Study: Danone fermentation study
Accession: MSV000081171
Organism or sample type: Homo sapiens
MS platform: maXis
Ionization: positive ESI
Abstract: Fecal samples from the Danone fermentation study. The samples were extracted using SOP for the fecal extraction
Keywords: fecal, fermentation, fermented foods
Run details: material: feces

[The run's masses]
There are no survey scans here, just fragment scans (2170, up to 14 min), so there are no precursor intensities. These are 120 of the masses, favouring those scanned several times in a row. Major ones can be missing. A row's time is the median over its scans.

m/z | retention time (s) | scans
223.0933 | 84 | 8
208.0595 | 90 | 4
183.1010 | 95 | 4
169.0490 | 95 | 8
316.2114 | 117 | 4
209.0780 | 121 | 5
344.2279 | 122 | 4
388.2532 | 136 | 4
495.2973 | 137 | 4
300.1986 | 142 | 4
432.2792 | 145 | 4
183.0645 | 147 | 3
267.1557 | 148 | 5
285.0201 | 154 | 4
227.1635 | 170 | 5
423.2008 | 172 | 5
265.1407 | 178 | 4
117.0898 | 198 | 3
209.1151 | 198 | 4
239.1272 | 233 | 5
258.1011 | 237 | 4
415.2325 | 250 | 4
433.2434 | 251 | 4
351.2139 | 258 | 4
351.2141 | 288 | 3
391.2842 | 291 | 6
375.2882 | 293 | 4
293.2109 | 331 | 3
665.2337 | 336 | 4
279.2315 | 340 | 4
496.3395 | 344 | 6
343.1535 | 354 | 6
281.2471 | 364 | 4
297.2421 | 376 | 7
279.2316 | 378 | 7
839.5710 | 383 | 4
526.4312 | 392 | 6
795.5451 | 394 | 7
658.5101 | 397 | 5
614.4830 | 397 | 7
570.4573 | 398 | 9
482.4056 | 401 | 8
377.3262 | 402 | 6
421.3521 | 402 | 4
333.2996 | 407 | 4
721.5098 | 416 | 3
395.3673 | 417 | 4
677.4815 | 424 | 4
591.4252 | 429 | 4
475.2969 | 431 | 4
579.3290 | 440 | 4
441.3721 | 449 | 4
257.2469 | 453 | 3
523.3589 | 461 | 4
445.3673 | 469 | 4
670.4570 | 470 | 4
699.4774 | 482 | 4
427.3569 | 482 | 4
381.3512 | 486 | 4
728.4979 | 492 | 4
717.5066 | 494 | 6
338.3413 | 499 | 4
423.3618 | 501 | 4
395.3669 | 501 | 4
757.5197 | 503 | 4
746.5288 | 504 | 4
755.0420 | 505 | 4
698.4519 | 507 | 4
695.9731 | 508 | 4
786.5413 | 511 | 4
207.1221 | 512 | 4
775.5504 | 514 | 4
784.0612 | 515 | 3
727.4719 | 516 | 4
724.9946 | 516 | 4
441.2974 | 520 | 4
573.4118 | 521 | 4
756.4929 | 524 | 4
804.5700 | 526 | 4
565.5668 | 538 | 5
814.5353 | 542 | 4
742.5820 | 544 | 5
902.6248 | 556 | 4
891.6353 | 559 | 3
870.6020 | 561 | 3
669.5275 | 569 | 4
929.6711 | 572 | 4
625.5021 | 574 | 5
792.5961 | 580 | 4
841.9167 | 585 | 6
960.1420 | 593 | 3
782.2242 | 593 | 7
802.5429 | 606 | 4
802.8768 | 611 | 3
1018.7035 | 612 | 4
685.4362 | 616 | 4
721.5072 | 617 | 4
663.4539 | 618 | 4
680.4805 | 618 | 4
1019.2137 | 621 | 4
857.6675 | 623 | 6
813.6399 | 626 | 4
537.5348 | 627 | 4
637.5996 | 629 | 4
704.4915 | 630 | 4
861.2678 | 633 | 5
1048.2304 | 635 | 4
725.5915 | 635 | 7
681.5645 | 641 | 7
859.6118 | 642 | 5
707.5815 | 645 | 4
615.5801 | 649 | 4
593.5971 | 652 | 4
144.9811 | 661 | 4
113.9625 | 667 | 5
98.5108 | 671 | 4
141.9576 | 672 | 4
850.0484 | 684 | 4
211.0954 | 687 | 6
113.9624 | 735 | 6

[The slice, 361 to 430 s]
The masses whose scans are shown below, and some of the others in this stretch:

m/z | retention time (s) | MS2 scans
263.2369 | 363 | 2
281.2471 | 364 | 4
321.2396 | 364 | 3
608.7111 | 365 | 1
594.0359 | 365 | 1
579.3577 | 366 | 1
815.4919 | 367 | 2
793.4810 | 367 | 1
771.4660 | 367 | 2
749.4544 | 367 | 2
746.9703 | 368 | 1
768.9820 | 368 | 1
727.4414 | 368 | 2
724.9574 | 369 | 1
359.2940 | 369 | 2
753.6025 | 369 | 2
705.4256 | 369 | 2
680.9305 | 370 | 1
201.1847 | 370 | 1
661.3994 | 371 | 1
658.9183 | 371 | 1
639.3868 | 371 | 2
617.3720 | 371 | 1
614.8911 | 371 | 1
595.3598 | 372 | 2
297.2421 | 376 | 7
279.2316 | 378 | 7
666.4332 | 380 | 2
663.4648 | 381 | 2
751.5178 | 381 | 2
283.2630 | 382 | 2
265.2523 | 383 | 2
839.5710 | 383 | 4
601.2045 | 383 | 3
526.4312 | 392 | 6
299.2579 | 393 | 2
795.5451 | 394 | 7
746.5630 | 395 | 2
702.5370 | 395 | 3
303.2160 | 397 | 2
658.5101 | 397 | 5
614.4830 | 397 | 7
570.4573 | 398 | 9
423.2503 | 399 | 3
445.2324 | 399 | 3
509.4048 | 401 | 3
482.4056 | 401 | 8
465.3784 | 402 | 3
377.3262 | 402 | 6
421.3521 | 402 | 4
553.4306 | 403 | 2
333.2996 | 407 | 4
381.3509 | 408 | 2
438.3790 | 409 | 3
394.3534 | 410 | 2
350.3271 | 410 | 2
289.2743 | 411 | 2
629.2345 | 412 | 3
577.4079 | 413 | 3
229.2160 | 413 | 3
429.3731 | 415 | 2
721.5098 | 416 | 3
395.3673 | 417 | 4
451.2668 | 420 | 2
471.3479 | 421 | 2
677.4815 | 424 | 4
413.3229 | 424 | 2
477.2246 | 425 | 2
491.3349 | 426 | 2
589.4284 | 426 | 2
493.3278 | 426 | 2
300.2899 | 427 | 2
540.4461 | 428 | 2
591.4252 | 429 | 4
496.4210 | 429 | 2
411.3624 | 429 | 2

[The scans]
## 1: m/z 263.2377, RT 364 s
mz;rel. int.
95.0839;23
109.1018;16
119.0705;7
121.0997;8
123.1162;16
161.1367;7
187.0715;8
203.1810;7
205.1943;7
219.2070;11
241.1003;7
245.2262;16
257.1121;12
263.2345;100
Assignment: The ion is C18H31O+.

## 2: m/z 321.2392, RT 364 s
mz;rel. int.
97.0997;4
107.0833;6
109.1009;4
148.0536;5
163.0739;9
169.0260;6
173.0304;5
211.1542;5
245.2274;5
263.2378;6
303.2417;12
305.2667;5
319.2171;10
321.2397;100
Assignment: Best ion formula, uncertain: C18H34NaO3+. A better scan would help confirm this.

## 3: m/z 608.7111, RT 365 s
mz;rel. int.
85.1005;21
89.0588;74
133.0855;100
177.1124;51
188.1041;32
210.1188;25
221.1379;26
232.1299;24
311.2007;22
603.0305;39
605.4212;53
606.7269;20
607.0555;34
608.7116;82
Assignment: Small ions: 89.0588 C4H9O2+, 85.1005 C6H13+. Possible markers: 89.0588 (polyethylene glycol unit).

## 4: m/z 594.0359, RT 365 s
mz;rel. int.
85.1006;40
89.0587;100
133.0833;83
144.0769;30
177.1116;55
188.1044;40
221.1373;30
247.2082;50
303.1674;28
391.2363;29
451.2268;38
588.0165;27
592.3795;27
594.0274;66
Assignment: Small ions: 89.0587 C4H9O2+, 85.1006 C6H13+. Possible markers: 89.0587 (polyethylene glycol unit).

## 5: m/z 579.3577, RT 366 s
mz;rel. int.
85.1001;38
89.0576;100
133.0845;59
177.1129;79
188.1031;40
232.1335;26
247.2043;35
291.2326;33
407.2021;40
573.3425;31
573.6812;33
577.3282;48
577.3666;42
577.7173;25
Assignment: Small ions: 85.1001 C6H13+.

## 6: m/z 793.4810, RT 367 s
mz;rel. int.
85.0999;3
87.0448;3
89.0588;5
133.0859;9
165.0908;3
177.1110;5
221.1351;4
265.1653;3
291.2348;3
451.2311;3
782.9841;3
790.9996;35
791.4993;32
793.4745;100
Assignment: Small ions: 133.0859 C6H13O3+, 89.0588 C4H9O2+, 87.0448 C4H7O2+, 85.0999 C6H13+. Possible markers: 133.0859 (polyethylene glycol unit).

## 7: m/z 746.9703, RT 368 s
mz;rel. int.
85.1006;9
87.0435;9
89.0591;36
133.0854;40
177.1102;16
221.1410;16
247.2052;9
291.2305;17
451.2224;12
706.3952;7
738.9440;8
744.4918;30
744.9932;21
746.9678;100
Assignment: Small ions: 89.0591 C4H9O2+, 87.0435 C4H7O2+, 85.1006 C6H13+. Possible markers: 89.0591 (polyethylene glycol unit).

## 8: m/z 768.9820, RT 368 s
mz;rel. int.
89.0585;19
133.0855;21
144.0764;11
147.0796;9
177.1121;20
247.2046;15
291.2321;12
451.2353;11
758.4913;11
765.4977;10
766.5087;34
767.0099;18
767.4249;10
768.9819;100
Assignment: Small ions: 89.0585 C4H9O2+. Possible markers: 89.0585 (polyethylene glycol unit).

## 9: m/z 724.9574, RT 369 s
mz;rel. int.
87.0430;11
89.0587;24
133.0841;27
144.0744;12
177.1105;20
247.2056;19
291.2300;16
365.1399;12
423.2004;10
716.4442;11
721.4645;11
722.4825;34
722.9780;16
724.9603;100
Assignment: Small ions: 89.0587 C4H9O2+, 87.0430 C4H7O2+. Possible markers: 89.0587 (polyethylene glycol unit).

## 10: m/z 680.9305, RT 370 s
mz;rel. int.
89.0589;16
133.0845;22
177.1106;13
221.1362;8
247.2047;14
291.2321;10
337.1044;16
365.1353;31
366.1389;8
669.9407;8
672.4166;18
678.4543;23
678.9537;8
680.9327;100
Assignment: Small ions: 89.0589 C4H9O2+. Possible markers: 89.0589 (polyethylene glycol unit).

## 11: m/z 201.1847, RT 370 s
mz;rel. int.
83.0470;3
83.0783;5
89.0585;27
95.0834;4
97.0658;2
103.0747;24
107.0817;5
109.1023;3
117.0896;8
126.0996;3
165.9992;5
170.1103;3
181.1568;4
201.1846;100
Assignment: Likely formula C12H24O2 ([M+H]+, ion C12H25O2+). A better scan would help confirm this. (p = 0.92).
Assigned peaks: 103.0747 = C5H11O2+ loss of C7H14 | 117.0896 = C6H13O2+ loss of C6H12 | 201.1846 = C12H25O2+ precursor

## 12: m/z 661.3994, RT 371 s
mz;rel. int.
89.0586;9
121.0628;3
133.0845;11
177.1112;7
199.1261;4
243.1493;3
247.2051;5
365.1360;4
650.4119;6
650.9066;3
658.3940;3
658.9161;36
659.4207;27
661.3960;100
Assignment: Best ion formula, uncertain: C30H61O15+.

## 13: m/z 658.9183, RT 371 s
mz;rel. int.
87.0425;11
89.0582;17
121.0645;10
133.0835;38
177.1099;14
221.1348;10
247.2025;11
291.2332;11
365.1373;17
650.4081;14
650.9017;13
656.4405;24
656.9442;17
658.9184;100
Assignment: Small ions: 89.0582 C4H9O2+, 87.0425 C4H7O2+. Possible markers: 89.0582 (polyethylene glycol unit).

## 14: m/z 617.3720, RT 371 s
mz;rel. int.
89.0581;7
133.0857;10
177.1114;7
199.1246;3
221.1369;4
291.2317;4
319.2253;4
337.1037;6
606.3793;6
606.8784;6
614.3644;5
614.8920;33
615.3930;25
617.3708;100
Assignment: Unassigned.

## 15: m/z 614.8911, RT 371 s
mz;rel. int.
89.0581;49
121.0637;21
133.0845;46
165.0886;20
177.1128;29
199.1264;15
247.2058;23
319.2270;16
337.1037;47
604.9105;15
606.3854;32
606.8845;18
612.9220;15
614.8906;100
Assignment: No confident match or formula.

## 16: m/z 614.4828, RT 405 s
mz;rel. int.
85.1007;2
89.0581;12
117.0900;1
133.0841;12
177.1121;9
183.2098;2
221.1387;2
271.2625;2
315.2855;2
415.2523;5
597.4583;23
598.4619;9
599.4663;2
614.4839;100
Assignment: Tentatively CCCCCCCCCCCCCOCCOCCOCCOCCOCCOCCOCCOCCOCCO or a related isomer (C31H64O10, [M+NH4]+). (p = 0.51).
Ranked candidates for C31H64O10 [M+NH4]+: CCCCCCCCCCCCCOCCOCCOCCOCCOCCOCCOCCOCCOCCO, p=0.37 | CC(C)CCCCCCCCCCOCCOCCOCCOCCOCCOCCOCCOCCOCCO, p=0.06 | CCCCCCCCCCC(C)COCCOCCOCCOCCOCCOCCOCCOCCOCCO, p=0.04 | something else, p=0.53
Assigned peaks: 85.1007 = C6H13+ | 117.0900 = C6H13O2+ | 177.1121 = C8H17O4+ | 183.2098 = C13H27+ | 221.1387 = C10H21O5+ | 271.2625 = C17H35O2+ | 415.2523 = C18H39O10+ loss of C13H29N | 597.4583 = C31H65O10+ loss of NH3 | 614.4839 = C31H68NO10+ precursor

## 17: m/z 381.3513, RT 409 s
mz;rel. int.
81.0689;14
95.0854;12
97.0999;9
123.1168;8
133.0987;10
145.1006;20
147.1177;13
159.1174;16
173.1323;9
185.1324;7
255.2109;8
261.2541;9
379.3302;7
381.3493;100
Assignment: Best ion formula, uncertain: C28H45+. (p = 0.84).
Ranked candidates for C28H48O2 [M+H-2H2O]+: CC(C)C(C)CCC(C)C1CCC2C3C(O)C=C4CC(O)CCC4(C)C3CCC12C, p=0.06 | CC(C)CCCCC(C)C1CCC2C3C(O)C=C4CC(O)CCC4(C)C3CCC12C (in silico), p=0.04 | something else, p=0.90
Assigned peaks: 81.0689 = C6H9+ | 95.0854 = C7H11+ | 97.0999 = C7H13+ | 123.1168 = C9H15+ | 145.1006 = C11H13+ | 159.1174 = C12H15+ | 173.1323 = C13H17+ | 185.1324 = C14H17+ loss of C14H28 | 255.2109 = C19H27+ loss of C9H18 | 381.3493 = C28H45+ precursor

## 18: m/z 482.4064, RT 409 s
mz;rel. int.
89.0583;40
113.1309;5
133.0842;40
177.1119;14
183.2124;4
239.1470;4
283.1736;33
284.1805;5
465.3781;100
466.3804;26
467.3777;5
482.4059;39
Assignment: Likely formula C25H52O7 ([M+NH4]+, ion C25H56NO7+). (p = 0.89). Class: Organooxygen compounds.
Ranked candidates for C25H52O7 [M+NH4]+: CCCCCCCCCCCCCOCCOCCOCCOCCOCCOCCO, p=0.33 | CC(C)CCCCCCCCCCOCCOCCOCCOCCOCCOCCO, p=0.15 | something else, p=0.52
Assigned peaks: 113.1309 = C8H17+ | 239.1470 = C10H23O6+ | 283.1736 = C12H27O7+ loss of C13H29N | 465.3781 = C25H53O7+ loss of NH3 | 482.4059 = C25H56NO7+ precursor

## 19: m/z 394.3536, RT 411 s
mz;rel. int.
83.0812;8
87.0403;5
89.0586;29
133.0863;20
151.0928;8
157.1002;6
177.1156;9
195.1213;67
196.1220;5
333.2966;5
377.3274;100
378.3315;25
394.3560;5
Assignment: Likely formula C21H44O5 ([M+NH4]+, ion C21H48NO5+). (p = 0.90). Class: Organooxygen compounds.
Ranked candidates for C21H44O5 [M+NH4]+: 2-[2-[2-(2-tridecoxyethoxy)ethoxy]ethoxy]ethanol, CCCCCCCCCCCCCOCCOCCOCCOCCO, p=0.25 | 2-[2-[2-[2-(11-methyldodecoxy)ethoxy]ethoxy]ethoxy]ethanol, CC(C)CCCCCCCCCCOCCOCCOCCOCCO, p=0.03 | something else, p=0.72
Assigned peaks: 195.1213 = C8H19O5+ loss of C13H29N | 333.2966 = C19H41O4+ loss of C2H7NO | 377.3274 = C21H45O5+ loss of NH3

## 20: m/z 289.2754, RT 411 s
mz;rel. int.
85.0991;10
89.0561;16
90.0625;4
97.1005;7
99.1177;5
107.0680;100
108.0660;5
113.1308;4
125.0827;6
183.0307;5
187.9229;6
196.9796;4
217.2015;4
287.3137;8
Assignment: Best ion formula, uncertain: C17H37O3+. A better scan would help confirm this. Some main peaks are unassigned, so the spectrum may be mixed.

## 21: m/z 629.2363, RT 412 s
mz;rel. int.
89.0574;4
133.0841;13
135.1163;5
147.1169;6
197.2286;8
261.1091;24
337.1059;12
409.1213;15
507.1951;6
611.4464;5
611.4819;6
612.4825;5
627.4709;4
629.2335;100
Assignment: Small ions: 147.1169 C11H15+, 135.1163 C10H15+.

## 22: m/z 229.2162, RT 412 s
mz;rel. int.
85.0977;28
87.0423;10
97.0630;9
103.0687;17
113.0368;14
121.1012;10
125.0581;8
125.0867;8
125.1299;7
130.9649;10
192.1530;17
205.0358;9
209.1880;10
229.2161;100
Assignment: Best ion formula, uncertain: C14H29O2+.

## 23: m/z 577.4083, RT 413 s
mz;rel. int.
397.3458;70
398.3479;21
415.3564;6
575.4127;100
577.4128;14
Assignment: Best ion formula, uncertain: C34H57O7+. A better scan would help confirm this. Some main peaks are unassigned, so the spectrum may be mixed.

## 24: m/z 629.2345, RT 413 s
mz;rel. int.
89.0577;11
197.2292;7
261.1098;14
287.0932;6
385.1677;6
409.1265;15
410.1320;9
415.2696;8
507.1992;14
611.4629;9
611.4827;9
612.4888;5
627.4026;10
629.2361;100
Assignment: Unassigned.

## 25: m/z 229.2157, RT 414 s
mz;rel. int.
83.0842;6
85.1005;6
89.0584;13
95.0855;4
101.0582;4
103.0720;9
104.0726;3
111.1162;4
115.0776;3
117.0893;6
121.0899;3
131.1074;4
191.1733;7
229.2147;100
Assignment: Likely formula C14H28O2 ([M+H]+, ion C14H29O2+).

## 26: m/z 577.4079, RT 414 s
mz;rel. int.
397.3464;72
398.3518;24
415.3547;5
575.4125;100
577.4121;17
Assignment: Best ion formula, uncertain: C34H57O7+. A better scan would help confirm this.

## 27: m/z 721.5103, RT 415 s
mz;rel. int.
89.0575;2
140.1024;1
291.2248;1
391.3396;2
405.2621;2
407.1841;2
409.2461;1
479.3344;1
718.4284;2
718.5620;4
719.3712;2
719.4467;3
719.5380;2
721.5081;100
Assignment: Best ion formula, uncertain: C36H74NaO12+. This ion alone may not settle the call.

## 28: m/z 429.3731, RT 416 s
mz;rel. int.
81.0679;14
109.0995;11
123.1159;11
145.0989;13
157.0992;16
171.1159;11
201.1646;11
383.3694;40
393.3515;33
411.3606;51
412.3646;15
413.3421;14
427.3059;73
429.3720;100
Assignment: The ion is C29H49O2+. A better scan would help confirm this.

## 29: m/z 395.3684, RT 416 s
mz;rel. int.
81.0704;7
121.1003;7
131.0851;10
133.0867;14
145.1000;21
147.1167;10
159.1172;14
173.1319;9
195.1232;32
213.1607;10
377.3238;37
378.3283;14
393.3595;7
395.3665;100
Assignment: Best ion formula, uncertain: C29H47+. A better scan would help confirm this.

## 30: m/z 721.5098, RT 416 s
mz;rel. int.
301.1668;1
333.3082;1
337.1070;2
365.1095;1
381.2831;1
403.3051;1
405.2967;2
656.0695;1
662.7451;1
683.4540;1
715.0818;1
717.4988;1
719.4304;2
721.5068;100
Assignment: Best ion formula, uncertain: C36H74NaO12+. This ion alone may not settle the call.

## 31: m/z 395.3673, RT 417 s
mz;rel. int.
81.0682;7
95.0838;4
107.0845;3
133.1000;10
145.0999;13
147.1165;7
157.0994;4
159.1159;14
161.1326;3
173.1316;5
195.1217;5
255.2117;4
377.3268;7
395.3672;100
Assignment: Best ion formula, uncertain: C29H47+. (p = 0.88).
Ranked candidates: Ikshusterol, CCC(CCC(C)C1CCC2C3C(O)C=C4CC(O)CCC4(C)C3CCC12C)C(C)C as [M+H-2H2O]+, p=0.19 | Stigmast-4-ene-3,6-diol, CCC(CCC(C)C1CCC2C3CC(O)C4=CC(O)CCC4(C)C3CCC12C)C(C)C as [M+H-2H2O]+, p=0.04 | CCC(CCC(C)C1CCC2C3C=CC4=CC=CCC4(C)C3CCC12C)C(C)C as [M+H]+, p=0.04 | something else, p=0.73
Assigned peaks: 107.0845 = C8H11+ | 133.1000 = C10H13+ | 145.0999 = C11H13+ | 147.1165 = C11H15+ | 157.0994 = C12H13+ | 159.1159 = C12H15+ | 161.1326 = C12H17+ | 173.1316 = C13H17+ | 255.2117 = C19H27+ loss of C10H20 | 395.3672 = C29H47+ precursor

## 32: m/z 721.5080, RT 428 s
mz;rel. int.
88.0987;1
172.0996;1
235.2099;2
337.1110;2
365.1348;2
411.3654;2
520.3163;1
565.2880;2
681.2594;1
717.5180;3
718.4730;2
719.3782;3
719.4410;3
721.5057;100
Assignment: Best ion formula, uncertain: C36H74NaO12+. This ion alone may not settle the call.

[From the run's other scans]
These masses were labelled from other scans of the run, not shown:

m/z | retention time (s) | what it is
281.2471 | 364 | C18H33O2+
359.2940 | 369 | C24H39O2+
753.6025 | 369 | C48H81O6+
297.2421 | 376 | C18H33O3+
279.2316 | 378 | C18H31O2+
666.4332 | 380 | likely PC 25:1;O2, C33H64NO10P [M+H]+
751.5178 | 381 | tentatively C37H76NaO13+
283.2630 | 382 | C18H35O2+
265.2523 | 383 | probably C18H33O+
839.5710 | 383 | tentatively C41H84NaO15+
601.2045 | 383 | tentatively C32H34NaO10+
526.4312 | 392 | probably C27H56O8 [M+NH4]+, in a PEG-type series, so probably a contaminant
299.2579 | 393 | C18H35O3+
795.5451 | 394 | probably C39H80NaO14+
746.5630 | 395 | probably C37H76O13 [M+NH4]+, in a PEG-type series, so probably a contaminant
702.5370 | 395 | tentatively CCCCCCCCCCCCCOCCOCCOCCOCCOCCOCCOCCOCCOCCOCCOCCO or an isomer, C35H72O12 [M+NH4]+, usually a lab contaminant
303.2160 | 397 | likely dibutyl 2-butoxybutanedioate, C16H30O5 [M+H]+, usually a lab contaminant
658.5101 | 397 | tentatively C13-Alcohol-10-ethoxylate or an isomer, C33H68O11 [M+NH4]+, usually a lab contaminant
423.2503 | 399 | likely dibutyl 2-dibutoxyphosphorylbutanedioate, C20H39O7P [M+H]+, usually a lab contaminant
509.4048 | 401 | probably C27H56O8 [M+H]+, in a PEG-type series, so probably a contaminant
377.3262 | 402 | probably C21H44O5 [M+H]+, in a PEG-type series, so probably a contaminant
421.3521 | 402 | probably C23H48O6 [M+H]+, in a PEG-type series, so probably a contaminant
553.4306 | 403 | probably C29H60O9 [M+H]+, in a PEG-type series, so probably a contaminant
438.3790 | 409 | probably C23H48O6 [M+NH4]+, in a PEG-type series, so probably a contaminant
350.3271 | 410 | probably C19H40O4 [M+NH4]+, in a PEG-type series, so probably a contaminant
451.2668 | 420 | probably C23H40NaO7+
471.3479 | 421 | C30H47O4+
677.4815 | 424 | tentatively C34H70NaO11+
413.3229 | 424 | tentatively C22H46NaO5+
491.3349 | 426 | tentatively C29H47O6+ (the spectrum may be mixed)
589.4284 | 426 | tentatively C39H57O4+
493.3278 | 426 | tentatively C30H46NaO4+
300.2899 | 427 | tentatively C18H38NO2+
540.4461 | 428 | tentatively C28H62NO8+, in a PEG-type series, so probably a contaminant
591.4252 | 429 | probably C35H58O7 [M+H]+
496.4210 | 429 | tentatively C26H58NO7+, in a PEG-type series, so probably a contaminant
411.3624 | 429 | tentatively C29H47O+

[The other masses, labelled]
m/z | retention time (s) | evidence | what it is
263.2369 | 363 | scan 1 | probably C18H31O+
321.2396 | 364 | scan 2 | tentatively C18H34NaO3+
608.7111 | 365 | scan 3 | unassigned
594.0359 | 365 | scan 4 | unassigned
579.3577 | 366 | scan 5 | unassigned
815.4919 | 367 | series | probably a PEG-type polymer or detergent, one of a series 44.026 Da apart in neutral mass
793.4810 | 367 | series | probably a PEG-type polymer or detergent, one of a series 44.026 Da apart in neutral mass
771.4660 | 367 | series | probably a PEG-type polymer or detergent, one of a series 44.026 Da apart in neutral mass
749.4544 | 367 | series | probably a PEG-type polymer or detergent, one of a series 44.026 Da apart in neutral mass
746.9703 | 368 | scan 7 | unassigned
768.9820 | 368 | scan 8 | unassigned
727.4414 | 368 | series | probably a PEG-type polymer or detergent, one of a series 44.026 Da apart in neutral mass
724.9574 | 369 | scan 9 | unassigned
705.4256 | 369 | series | probably a PEG-type polymer or detergent, one of a series 44.026 Da apart in neutral mass
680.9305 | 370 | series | probably a PEG-type polymer or detergent, one of a series 44.026 Da apart in neutral mass
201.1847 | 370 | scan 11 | probably C12H24O2 [M+H]+
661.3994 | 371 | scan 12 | tentatively C30H61O15+, in a PEG-type series, so probably a contaminant
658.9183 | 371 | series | probably a PEG-type polymer or detergent, one of a series 44.026 Da apart in neutral mass
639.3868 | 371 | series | probably a PEG-type polymer or detergent, one of a series 44.026 Da apart in neutral mass
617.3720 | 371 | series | probably a PEG-type polymer or detergent, one of a series 44.026 Da apart in neutral mass
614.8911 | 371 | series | probably a PEG-type polymer or detergent, one of a series 44.026 Da apart in neutral mass
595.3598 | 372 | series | probably a PEG-type polymer or detergent, one of a series 44.026 Da apart in neutral mass
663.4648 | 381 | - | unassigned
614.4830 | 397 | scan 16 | tentatively CCCCCCCCCCCCCOCCOCCOCCOCCOCCOCCOCCOCCOCCO or an isomer, C31H64O10 [M+NH4]+, usually a lab contaminant
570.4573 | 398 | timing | probably [M+NH4]+ of the molecule that gives 553.4306 (C29H60O9), in a PEG-type series, so probably a contaminant
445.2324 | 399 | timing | probably [M+Na]+ of the molecule that gives 423.2503 (likely dibutyl 2-dibutoxyphosphorylbutanedioate), usually a lab contaminant
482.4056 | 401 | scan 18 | probably C25H52O7 [M+NH4]+, in a PEG-type series, so probably a contaminant
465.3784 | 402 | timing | probably [M+H]+ of the molecule that gives 482.4056 (C25H52O7), in a PEG-type series, so probably a contaminant
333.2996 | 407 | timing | probably [M+H]+ of the molecule that gives 350.3271 (C19H40O4), in a PEG-type series, so probably a contaminant
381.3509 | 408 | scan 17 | tentatively C28H45+
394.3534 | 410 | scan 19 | probably C21H44O5 [M+NH4]+, in a PEG-type series, so probably a contaminant
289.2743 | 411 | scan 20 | tentatively C17H37O3+ (the spectrum may be mixed), in a PEG-type series, so probably a contaminant
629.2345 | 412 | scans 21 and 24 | unassigned
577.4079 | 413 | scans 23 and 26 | tentatively C34H57O7+ (the spectrum may be mixed)
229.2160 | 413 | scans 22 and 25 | probably C14H28O2 [M+H]+
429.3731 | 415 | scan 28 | probably C29H49O2+
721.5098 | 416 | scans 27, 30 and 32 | tentatively C36H74NaO12+
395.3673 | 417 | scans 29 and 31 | tentatively C29H47+
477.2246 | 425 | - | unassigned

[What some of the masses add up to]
- At 399 s, 2 masses probably come from one molecule, likely dibutyl 2-dibutoxyphosphorylbutanedioate (C20H39O7P), usually a lab contaminant: 423.2503 [M+H]+ and 445.2324 [M+Na]+.
- At 401 s, 2 masses probably come from one molecule, C25H52O7, in a PEG-type series, so probably a contaminant: 482.4056 [M+NH4]+ and 465.3784 [M+H]+.
- At 403 s, 2 masses probably come from one molecule, C29H60O9, in a PEG-type series, so probably a contaminant: 553.4306 [M+H]+ and 570.4573 [M+NH4]+.
- At 410 s, 2 masses probably come from one molecule, C19H40O4, in a PEG-type series, so probably a contaminant: 350.3271 [M+NH4]+ and 333.2996 [M+H]+.